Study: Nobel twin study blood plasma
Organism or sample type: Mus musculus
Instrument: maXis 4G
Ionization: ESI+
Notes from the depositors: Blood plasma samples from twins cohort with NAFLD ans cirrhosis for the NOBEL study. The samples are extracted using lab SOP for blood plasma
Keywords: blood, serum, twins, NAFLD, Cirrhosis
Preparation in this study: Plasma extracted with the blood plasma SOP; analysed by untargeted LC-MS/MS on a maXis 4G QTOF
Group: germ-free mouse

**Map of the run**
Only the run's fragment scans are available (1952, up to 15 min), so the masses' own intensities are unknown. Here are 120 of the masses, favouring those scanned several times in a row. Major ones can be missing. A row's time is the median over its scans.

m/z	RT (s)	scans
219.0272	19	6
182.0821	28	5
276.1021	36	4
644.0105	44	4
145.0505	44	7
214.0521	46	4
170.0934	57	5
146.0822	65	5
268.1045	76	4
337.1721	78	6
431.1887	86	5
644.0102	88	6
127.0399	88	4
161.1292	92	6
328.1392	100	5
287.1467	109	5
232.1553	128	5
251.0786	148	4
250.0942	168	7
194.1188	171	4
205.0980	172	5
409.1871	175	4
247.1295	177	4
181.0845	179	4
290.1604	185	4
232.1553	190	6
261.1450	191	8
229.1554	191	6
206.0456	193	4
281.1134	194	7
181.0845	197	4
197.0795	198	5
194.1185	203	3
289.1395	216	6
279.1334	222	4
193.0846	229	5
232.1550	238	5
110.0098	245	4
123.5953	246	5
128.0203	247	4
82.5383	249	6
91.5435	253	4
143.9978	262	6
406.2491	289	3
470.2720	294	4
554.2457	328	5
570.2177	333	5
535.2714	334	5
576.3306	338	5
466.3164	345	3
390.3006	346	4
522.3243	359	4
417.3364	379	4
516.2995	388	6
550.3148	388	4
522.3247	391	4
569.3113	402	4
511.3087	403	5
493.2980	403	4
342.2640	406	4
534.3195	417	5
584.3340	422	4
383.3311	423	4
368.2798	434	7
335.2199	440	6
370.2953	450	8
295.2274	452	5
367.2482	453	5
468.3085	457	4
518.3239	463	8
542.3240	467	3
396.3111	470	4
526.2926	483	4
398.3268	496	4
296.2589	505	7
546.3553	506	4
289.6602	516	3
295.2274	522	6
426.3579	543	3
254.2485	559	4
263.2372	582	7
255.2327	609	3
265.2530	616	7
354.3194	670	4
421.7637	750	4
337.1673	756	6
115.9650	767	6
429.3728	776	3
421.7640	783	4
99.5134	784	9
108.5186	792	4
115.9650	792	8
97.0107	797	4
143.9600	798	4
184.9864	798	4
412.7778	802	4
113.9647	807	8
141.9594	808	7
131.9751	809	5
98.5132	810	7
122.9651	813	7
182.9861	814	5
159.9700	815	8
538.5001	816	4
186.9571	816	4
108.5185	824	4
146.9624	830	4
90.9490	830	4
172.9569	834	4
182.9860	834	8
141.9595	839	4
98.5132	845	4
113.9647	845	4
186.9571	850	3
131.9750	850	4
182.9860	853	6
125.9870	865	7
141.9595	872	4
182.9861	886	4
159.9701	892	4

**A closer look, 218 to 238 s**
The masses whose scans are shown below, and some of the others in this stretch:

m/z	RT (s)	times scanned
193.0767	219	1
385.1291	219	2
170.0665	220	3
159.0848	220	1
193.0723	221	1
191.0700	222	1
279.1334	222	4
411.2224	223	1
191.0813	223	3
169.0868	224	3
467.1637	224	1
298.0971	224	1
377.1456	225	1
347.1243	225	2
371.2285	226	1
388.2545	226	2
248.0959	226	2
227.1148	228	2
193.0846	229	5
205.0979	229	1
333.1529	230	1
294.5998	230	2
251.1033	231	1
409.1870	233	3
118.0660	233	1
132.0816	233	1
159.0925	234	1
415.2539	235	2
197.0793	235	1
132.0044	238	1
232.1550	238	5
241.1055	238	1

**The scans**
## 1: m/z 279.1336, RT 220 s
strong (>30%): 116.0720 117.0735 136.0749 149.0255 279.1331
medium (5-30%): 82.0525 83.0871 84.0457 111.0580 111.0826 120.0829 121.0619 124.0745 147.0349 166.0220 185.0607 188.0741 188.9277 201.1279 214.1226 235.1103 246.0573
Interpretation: Low-mass fragments fit 116.0720 C5H10NO2+, 84.0457 C4H6NO+. Possible markers: 84.0457 (glutamate or glutamine fragment).

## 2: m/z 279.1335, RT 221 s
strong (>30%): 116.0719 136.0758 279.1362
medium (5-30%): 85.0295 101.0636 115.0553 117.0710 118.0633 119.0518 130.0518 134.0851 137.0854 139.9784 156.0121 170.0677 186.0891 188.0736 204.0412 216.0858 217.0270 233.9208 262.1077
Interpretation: [M+H]+ of C14H18N2O4; a weak lead is tyrosyl-proline, NC(Cc1ccc(O)cc1)C(=O)N1CCCC1C(=O)O or something close to it. Likely class: Carboxylic acids and derivatives.
Ranked candidates for C14H18N2O4 [M+H]+:
  tyrosyl-proline, NC(Cc1ccc(O)cc1)C(=O)N1CCCC1C(=O)O (34%)
  none of these (66%)
Annotated peaks:
  85.0295 C4H5O2+ (C10H14N2O2 lost)
  115.0553 C9H7+ (C5H12N2O4 lost)
  116.0719 C5H10NO2+ (C9H9NO2 lost)
  117.0710 C9H9+ (C5H10N2O4 lost)
  136.0758 C8H10NO+ (C6H9NO3 lost)
  279.1362 C14H19N2O4+ precursor

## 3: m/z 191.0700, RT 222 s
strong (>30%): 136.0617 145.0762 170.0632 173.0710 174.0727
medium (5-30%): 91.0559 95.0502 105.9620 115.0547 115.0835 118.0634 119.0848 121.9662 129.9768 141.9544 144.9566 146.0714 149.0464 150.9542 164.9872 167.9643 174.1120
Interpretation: Reads as inorganic or metal-containing ion. A better scan would help confirm this.

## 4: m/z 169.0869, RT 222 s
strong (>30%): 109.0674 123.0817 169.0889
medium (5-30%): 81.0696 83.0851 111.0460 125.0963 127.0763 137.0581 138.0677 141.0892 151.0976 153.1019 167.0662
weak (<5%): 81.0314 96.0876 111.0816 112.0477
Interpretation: Neutral losses: C2H2O to 127.0763, CH2O2 to 123.0817, C2H4O2 to 109.0674. Low-mass fragments fit 127.0763 C7H11O2+, 123.0817 C8H11O+, 111.0816 C7H11O+, 81.0696 C6H9+.

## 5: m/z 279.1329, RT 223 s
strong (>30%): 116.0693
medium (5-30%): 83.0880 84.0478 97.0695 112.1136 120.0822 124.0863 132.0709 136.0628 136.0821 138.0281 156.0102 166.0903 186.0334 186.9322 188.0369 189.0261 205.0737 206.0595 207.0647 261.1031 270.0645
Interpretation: Low-mass fragments fit 120.0822 C8H10N+, 112.1136 C7H14N+. Possible markers: 120.0822 (phenylalanine immonium).

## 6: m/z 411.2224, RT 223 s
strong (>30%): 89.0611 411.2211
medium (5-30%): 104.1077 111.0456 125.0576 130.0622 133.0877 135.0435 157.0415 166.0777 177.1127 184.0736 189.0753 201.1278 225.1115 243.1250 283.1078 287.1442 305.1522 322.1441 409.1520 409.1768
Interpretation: Low-mass fragments fit 111.0456 C6H7O2+, 104.1077 C5H14NO+, 89.0611 C4H9O2+. Possible markers: 104.1077 (choline), 89.0611 (polyethylene glycol unit).

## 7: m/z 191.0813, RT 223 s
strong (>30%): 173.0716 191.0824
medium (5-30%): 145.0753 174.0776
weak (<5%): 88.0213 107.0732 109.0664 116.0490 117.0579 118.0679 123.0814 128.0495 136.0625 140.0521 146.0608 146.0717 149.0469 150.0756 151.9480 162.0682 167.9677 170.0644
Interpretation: Best ion formula, uncertain: C10H11N2O2+. This spectrum alone may not be enough to confirm it.
Annotated peaks:
  173.0716 C10H9N2O+ (H2O lost)
  191.0824 C10H11N2O2+ precursor

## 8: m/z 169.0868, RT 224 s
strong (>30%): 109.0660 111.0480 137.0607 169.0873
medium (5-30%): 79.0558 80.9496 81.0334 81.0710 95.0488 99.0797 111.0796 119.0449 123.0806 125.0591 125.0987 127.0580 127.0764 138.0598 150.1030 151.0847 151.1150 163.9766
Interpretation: Best ion formula, uncertain: C9H13O3+. A better scan would help confirm this.
Annotated peaks:
  81.0334 C5H5O+ (C4H8O2 lost)
  81.0710 C6H9+ (C3H4O3 lost)
  95.0488 C6H7O+ (C3H6O2 lost)
  109.0660 C7H9O+ (C2H4O2 lost)
  123.0806 C8H11O+ (CH2O2 lost)
  127.0764 C7H11O2+ (C2H2O lost)
  137.0607 C8H9O2+ (CH4O lost)
  169.0873 C9H13O3+ precursor

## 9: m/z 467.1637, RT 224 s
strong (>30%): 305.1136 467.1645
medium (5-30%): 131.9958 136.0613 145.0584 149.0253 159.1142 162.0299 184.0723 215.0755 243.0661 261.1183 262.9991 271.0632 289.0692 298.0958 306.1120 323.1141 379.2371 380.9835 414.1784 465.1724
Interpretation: Neutral losses: C6H10O5 to 305.1136. Low-mass fragments fit 159.1142 C7H15N2O2+.

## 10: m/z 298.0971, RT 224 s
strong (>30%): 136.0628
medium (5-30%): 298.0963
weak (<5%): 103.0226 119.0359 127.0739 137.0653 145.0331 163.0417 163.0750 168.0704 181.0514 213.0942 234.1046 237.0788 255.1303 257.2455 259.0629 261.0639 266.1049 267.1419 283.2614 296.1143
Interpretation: [M+H]+ of C11H15N5O3S; a weak lead is 5'-methylthioadenosine, CSCC1OC(n2cnc3c(N)ncnc32)C(O)C1O or something close to it.
Ranked candidates for C11H15N5O3S [M+H]+:
  5'-methylthioadenosine, CSCC1OC(n2cnc3c(N)ncnc32)C(O)C1O (35%)
  none of these (65%)
Annotated peaks:
  136.0628 C5H6N5+ (C6H10O3S lost)
  298.0963 C11H16N5O3S+ precursor

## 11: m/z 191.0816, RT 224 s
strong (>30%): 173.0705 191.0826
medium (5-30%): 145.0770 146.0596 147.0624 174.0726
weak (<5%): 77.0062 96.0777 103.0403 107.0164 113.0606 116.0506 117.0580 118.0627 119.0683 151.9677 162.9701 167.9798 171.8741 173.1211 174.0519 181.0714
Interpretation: Best ion formula, uncertain: C10H11N2O2+. This spectrum alone may not be enough to confirm it.

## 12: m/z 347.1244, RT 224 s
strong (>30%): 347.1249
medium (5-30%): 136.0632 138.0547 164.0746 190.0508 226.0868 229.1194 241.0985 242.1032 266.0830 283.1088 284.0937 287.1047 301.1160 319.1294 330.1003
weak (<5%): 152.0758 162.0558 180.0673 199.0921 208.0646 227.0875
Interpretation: Best ion formula, uncertain: C17H19N2O6+.
Annotated peaks:
  136.0632 C7H8N2O+•
  162.0558 C9H8NO2+ (C8H11NO4 lost)
  180.0673 C9H10NO3+ (C8H9NO3 lost)
  190.0508 C10H8NO3+ (C7H11NO3 lost)
  208.0646 C13H8N2O+•
  226.0868 C14H12NO2+ (C3H7NO4 lost)
  241.0985 C14H13N2O2+ (C3H6O4 lost)
  266.0830 C16H12NO3+
  283.1088 C16H15N2O3+ (CH2O2 + H2O lost)
  284.0937 C16H14NO4+ (CH5NO2 lost)
  287.1047 C15H15N2O4+ (C2H4O2 lost)
  319.1294 C16H19N2O5+ (CO lost)
  330.1003 C17H16NO6+ (NH3 lost)
  347.1249 C17H19N2O6+ precursor

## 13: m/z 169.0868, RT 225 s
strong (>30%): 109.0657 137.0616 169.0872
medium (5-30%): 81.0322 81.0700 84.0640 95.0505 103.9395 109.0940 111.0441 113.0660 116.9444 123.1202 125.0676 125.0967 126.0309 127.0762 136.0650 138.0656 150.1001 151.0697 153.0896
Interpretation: Best ion formula, uncertain: C9H13O3+.
Ranked candidates for C9H12O3 [M+H]+:
  2,6-Dimethoxy-4-methylphenol, COc1cc(C)cc(OC)c1O (7%)
  methyl 5-oxaspiro[3.4]oct-7-ene-8-carboxylate, COC(=O)C1=CCOC12CCC2 (3%)
  none of these (90%)
Annotated peaks:
  81.0700 C6H9+ (C3H4O3 lost)
  95.0505 C6H7O+ (C3H6O2 lost)
  109.0657 C7H9O+ (C2H4O2 lost)
  111.0441 C6H7O2+ (C3H6O lost)
  125.0967 C8H13O+ (CO2 lost)
  127.0762 C7H11O2+ (C2H2O lost)
  137.0616 C8H9O2+ (CH4O lost)
  169.0872 C9H13O3+ precursor

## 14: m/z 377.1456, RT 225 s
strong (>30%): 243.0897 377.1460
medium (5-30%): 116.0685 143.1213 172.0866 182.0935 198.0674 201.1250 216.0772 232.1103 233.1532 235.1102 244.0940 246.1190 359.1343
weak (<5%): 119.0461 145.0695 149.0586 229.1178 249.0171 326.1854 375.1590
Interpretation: Tentatively Riboflavin, Cc1cc2nc3c(=O)[nH]c(=O)nc-3n(CC(O)C(O)C(O)CO)c2cc1C (C17H20N4O6, [M+H]+). Likely class: Pteridines and derivatives.
Ranked candidates for C17H20N4O6 [M+H]+:
  Riboflavin, Cc1cc2nc3c(=O)[nH]c(=O)nc-3n(CC(O)C(O)C(O)CO)c2cc1C (56%)
  Cc1ccc2c(nc3c(=O)[nH]c(=O)nc-3n2CC(O)C(O)C(O)CO)c1C (8%)
  Cc1cc2nc3c(=O)n(O)c(=O)nc-3n(CC(O)C(O)CCO)c2cc1C (in silico) (3%)
  none of these (33%)
Annotated peaks:
  119.0461 C3H7N2O3+
  182.0935 C8H12N3O2+ (C9H9NO4 lost)
  198.0674 C11H8N3O+ (C6H13NO5 lost)
  201.1250 C9H17N2O3+ (C8H4N2O3 lost)
  216.0772 C11H10N3O2+ (C6H11NO4 lost)
  232.1103 C12H14N3O2+ (C5H7NO4 lost)
  235.1102 C12H15N2O3+ (C5H6N2O3 lost)
  243.0897 C12H11N4O2+ (C5H10O4 lost)
  377.1460 C17H21N4O6+ precursor

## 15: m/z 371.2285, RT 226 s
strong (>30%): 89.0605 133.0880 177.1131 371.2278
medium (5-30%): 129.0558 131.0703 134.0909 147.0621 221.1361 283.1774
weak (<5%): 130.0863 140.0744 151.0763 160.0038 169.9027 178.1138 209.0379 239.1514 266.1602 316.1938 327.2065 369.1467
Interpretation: Best ion formula, uncertain: C16H35O9+.
Annotated peaks:
  89.0605 C4H9O2+
  129.0558 C6H9O3+
  131.0703 C6H11O3+
  151.0763 C9H11O2+
  177.1131 C8H17O4+ (C8H18O5 lost)
  239.1514 C10H23O6+ (C6H12O3 lost)
  283.1774 C12H27O7+ (C4H8O2 lost)
  371.2278 C16H35O9+ precursor

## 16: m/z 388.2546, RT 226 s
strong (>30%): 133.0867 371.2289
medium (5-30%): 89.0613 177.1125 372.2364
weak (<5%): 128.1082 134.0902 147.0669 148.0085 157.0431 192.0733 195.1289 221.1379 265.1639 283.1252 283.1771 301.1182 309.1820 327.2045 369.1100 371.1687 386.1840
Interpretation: [M+NH4]+ of C16H34O9, probably Octaethylene glycol, OCCOCCOCCOCCOCCOCCOCCOCCO. A better scan would help confirm this.
Ranked candidates for C16H34O9 [M+NH4]+:
  Octaethylene glycol, OCCOCCOCCOCCOCCOCCOCCOCCO (79%)
  none of these (21%)
Annotated peaks:
  133.0867 C6H13O3+ (*CCOCCOCCO)
  177.1125 C8H17O4+ (*CCOCCOCCOCCO)
  327.2045 C14H31O8+ (*OCCOCCOCCOCCOCCOCCOCCO)
  371.2289 C16H35O9+ (NH3 lost)

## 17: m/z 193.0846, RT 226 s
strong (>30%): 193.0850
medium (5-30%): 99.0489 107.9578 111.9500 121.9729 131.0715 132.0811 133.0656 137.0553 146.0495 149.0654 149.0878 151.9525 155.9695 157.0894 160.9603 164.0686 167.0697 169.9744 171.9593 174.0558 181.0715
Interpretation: Reads as inorganic or metal-containing ion. A better scan would help confirm this.

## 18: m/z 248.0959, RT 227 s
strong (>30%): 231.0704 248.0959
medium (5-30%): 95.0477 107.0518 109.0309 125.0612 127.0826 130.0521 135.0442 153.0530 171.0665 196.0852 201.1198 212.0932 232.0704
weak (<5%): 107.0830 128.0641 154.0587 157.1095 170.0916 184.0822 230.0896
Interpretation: Composition C10H18NO4S+; not identified further. A better scan would help confirm this.
Annotated peaks:
  125.0612 C7H9O2+ (C3H9NO2S lost)
  135.0442 C8H7O2+
  171.0665 C8H11O4+ (C2H7NS lost)
  212.0932 C10H14NO4+
  231.0704 C10H15O4S+ (NH3 lost)
  248.0959 C10H18NO4S+ precursor

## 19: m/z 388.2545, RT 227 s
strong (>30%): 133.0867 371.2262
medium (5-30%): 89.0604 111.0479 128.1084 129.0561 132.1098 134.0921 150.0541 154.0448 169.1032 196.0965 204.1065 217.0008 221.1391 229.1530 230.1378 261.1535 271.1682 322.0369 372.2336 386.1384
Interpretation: Composition C16H38NO9+; not identified further. A better scan would help confirm this.

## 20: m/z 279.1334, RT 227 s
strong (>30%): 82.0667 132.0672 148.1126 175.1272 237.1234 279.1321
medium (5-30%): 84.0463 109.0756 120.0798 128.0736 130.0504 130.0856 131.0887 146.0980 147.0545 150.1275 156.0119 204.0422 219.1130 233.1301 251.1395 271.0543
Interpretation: Neutral losses: CO to 251.1395, C2H2O to 237.1234, CH2O2 to 233.1301, C2H4O2 to 219.1130. Low-mass fragments fit 148.1126 C10H14N+, 132.0672 C5H10NO3+, 130.0504 C5H8NO3+.

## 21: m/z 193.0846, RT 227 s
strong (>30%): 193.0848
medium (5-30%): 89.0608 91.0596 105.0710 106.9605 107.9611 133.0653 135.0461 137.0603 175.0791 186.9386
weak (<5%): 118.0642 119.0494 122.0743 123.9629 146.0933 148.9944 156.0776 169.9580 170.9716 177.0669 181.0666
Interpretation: Neutral losses: C2H4O2 to 133.0653. Low-mass fragments fit 156.0776 C6H10N3O2+, 89.0608 C4H9O2+. Possible markers: 89.0608 (polyethylene glycol unit).

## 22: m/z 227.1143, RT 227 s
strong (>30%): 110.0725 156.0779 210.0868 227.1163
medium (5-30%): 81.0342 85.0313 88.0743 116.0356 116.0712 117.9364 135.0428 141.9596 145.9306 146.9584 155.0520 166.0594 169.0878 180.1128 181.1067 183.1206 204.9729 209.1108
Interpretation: [M+H]+ of C9H14N4O3; a weak lead is Carnosine, NCCC(=O)NC(Cc1cnc[nH]1)C(=O)O or something close to it.

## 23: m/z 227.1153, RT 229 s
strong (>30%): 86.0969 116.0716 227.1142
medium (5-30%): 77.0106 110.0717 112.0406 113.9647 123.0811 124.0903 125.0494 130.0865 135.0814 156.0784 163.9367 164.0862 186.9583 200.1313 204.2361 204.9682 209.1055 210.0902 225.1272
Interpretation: [M+H]+ of C9H14N4O3; a weak lead is Carnosine, NCCC(=O)NC(Cc1cnc[nH]1)C(=O)O or something close to it. A better scan would help confirm this.
Ranked candidates for C9H14N4O3 [M+H]+:
  Carnosine, NCCC(=O)NC(Cc1cnc[nH]1)C(=O)O (30%)
  Alanylhistidine, CC(N)C(=O)NC(Cc1cnc[nH]1)C(=O)O (13%)
  none of these (57%)
Annotated peaks:
  86.0969 C5H12N+ (C4H3N3O3 lost)
  110.0717 C5H8N3+ (C4H7NO3 lost)
  112.0406 C5H6NO2+ (C4H9N3O lost)
  116.0716 C5H10NO2+ (C4H5N3O lost)
  130.0865 C6H12NO2+ (C3H3N3O lost)
  156.0784 C6H10N3O2+ (C3H5NO lost)
  209.1055 C9H13N4O2+ (H2O lost)
  227.1142 C9H15N4O3+ precursor

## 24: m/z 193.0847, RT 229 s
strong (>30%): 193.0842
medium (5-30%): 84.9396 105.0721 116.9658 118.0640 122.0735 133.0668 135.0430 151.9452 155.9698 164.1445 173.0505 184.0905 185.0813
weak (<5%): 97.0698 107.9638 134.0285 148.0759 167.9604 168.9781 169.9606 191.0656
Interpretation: Best ion formula, uncertain: C9H14NaO3+. This ion alone may not settle the call.

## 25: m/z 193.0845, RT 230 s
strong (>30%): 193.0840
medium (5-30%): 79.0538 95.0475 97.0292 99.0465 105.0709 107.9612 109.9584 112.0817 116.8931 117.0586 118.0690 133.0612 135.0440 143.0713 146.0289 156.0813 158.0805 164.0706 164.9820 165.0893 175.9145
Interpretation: Best ion formula, uncertain: C9H14NaO3+. This ion alone may not settle the call.

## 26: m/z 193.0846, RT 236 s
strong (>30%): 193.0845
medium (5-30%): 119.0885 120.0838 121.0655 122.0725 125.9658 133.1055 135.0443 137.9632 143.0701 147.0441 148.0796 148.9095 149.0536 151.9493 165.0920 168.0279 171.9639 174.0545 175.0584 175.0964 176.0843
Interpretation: Neutral losses: CO to 165.0920, C2H6O to 147.0441.

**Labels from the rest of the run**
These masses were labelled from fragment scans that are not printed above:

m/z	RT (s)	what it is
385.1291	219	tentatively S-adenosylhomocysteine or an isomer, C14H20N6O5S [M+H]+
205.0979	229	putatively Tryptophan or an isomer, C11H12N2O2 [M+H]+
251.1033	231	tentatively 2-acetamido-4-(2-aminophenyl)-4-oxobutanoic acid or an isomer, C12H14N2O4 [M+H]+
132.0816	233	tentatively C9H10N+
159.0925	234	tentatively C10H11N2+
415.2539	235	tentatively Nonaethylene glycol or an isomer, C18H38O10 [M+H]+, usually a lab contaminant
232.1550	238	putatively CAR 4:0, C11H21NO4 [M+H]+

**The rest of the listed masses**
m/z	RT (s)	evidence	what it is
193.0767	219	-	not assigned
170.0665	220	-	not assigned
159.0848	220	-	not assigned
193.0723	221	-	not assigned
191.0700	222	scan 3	probably an inorganic or metal-containing ion
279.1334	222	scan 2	tentatively tyrosyl-proline or an isomer, C14H18N2O4 [M+H]+
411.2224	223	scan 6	not assigned
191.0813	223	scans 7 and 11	tentatively C10H11N2O2+
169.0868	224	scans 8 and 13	tentatively C9H13O3+
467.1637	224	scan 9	not assigned
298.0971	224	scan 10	tentatively 5'-methylthioadenosine or an isomer, C11H15N5O3S [M+H]+
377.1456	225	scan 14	tentatively Riboflavin, C17H20N4O6 [M+H]+
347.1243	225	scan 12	tentatively C17H19N2O6+
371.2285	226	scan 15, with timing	probably [M+H]+ of the molecule that gives 388.2545 (likely Octaethylene glycol), usually a lab contaminant
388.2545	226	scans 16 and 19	likely Octaethylene glycol, C16H34O9 [M+NH4]+, usually a lab contaminant
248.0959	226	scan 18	probably C10H18NO4S+
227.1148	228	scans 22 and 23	tentatively Carnosine or an isomer, C9H14N4O3 [M+H]+
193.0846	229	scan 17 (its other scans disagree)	probably an inorganic or metal-containing ion
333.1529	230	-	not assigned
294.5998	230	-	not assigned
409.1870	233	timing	probably [2M+H]+ of the molecule that gives 205.0979 (putatively Tryptophan or an isomer)
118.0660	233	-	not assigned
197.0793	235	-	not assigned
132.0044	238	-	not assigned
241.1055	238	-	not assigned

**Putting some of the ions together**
- At 226 s, 2 masses probably come from one molecule, likely Octaethylene glycol (C16H34O9), usually a lab contaminant: 388.2545 [M+NH4]+ and 371.2285 [M+H]+.
- At 229 s, 2 masses probably come from one molecule, putatively Tryptophan or an isomer (C11H12N2O2): 205.0979 [M+H]+ and 409.1870 [2M+H]+.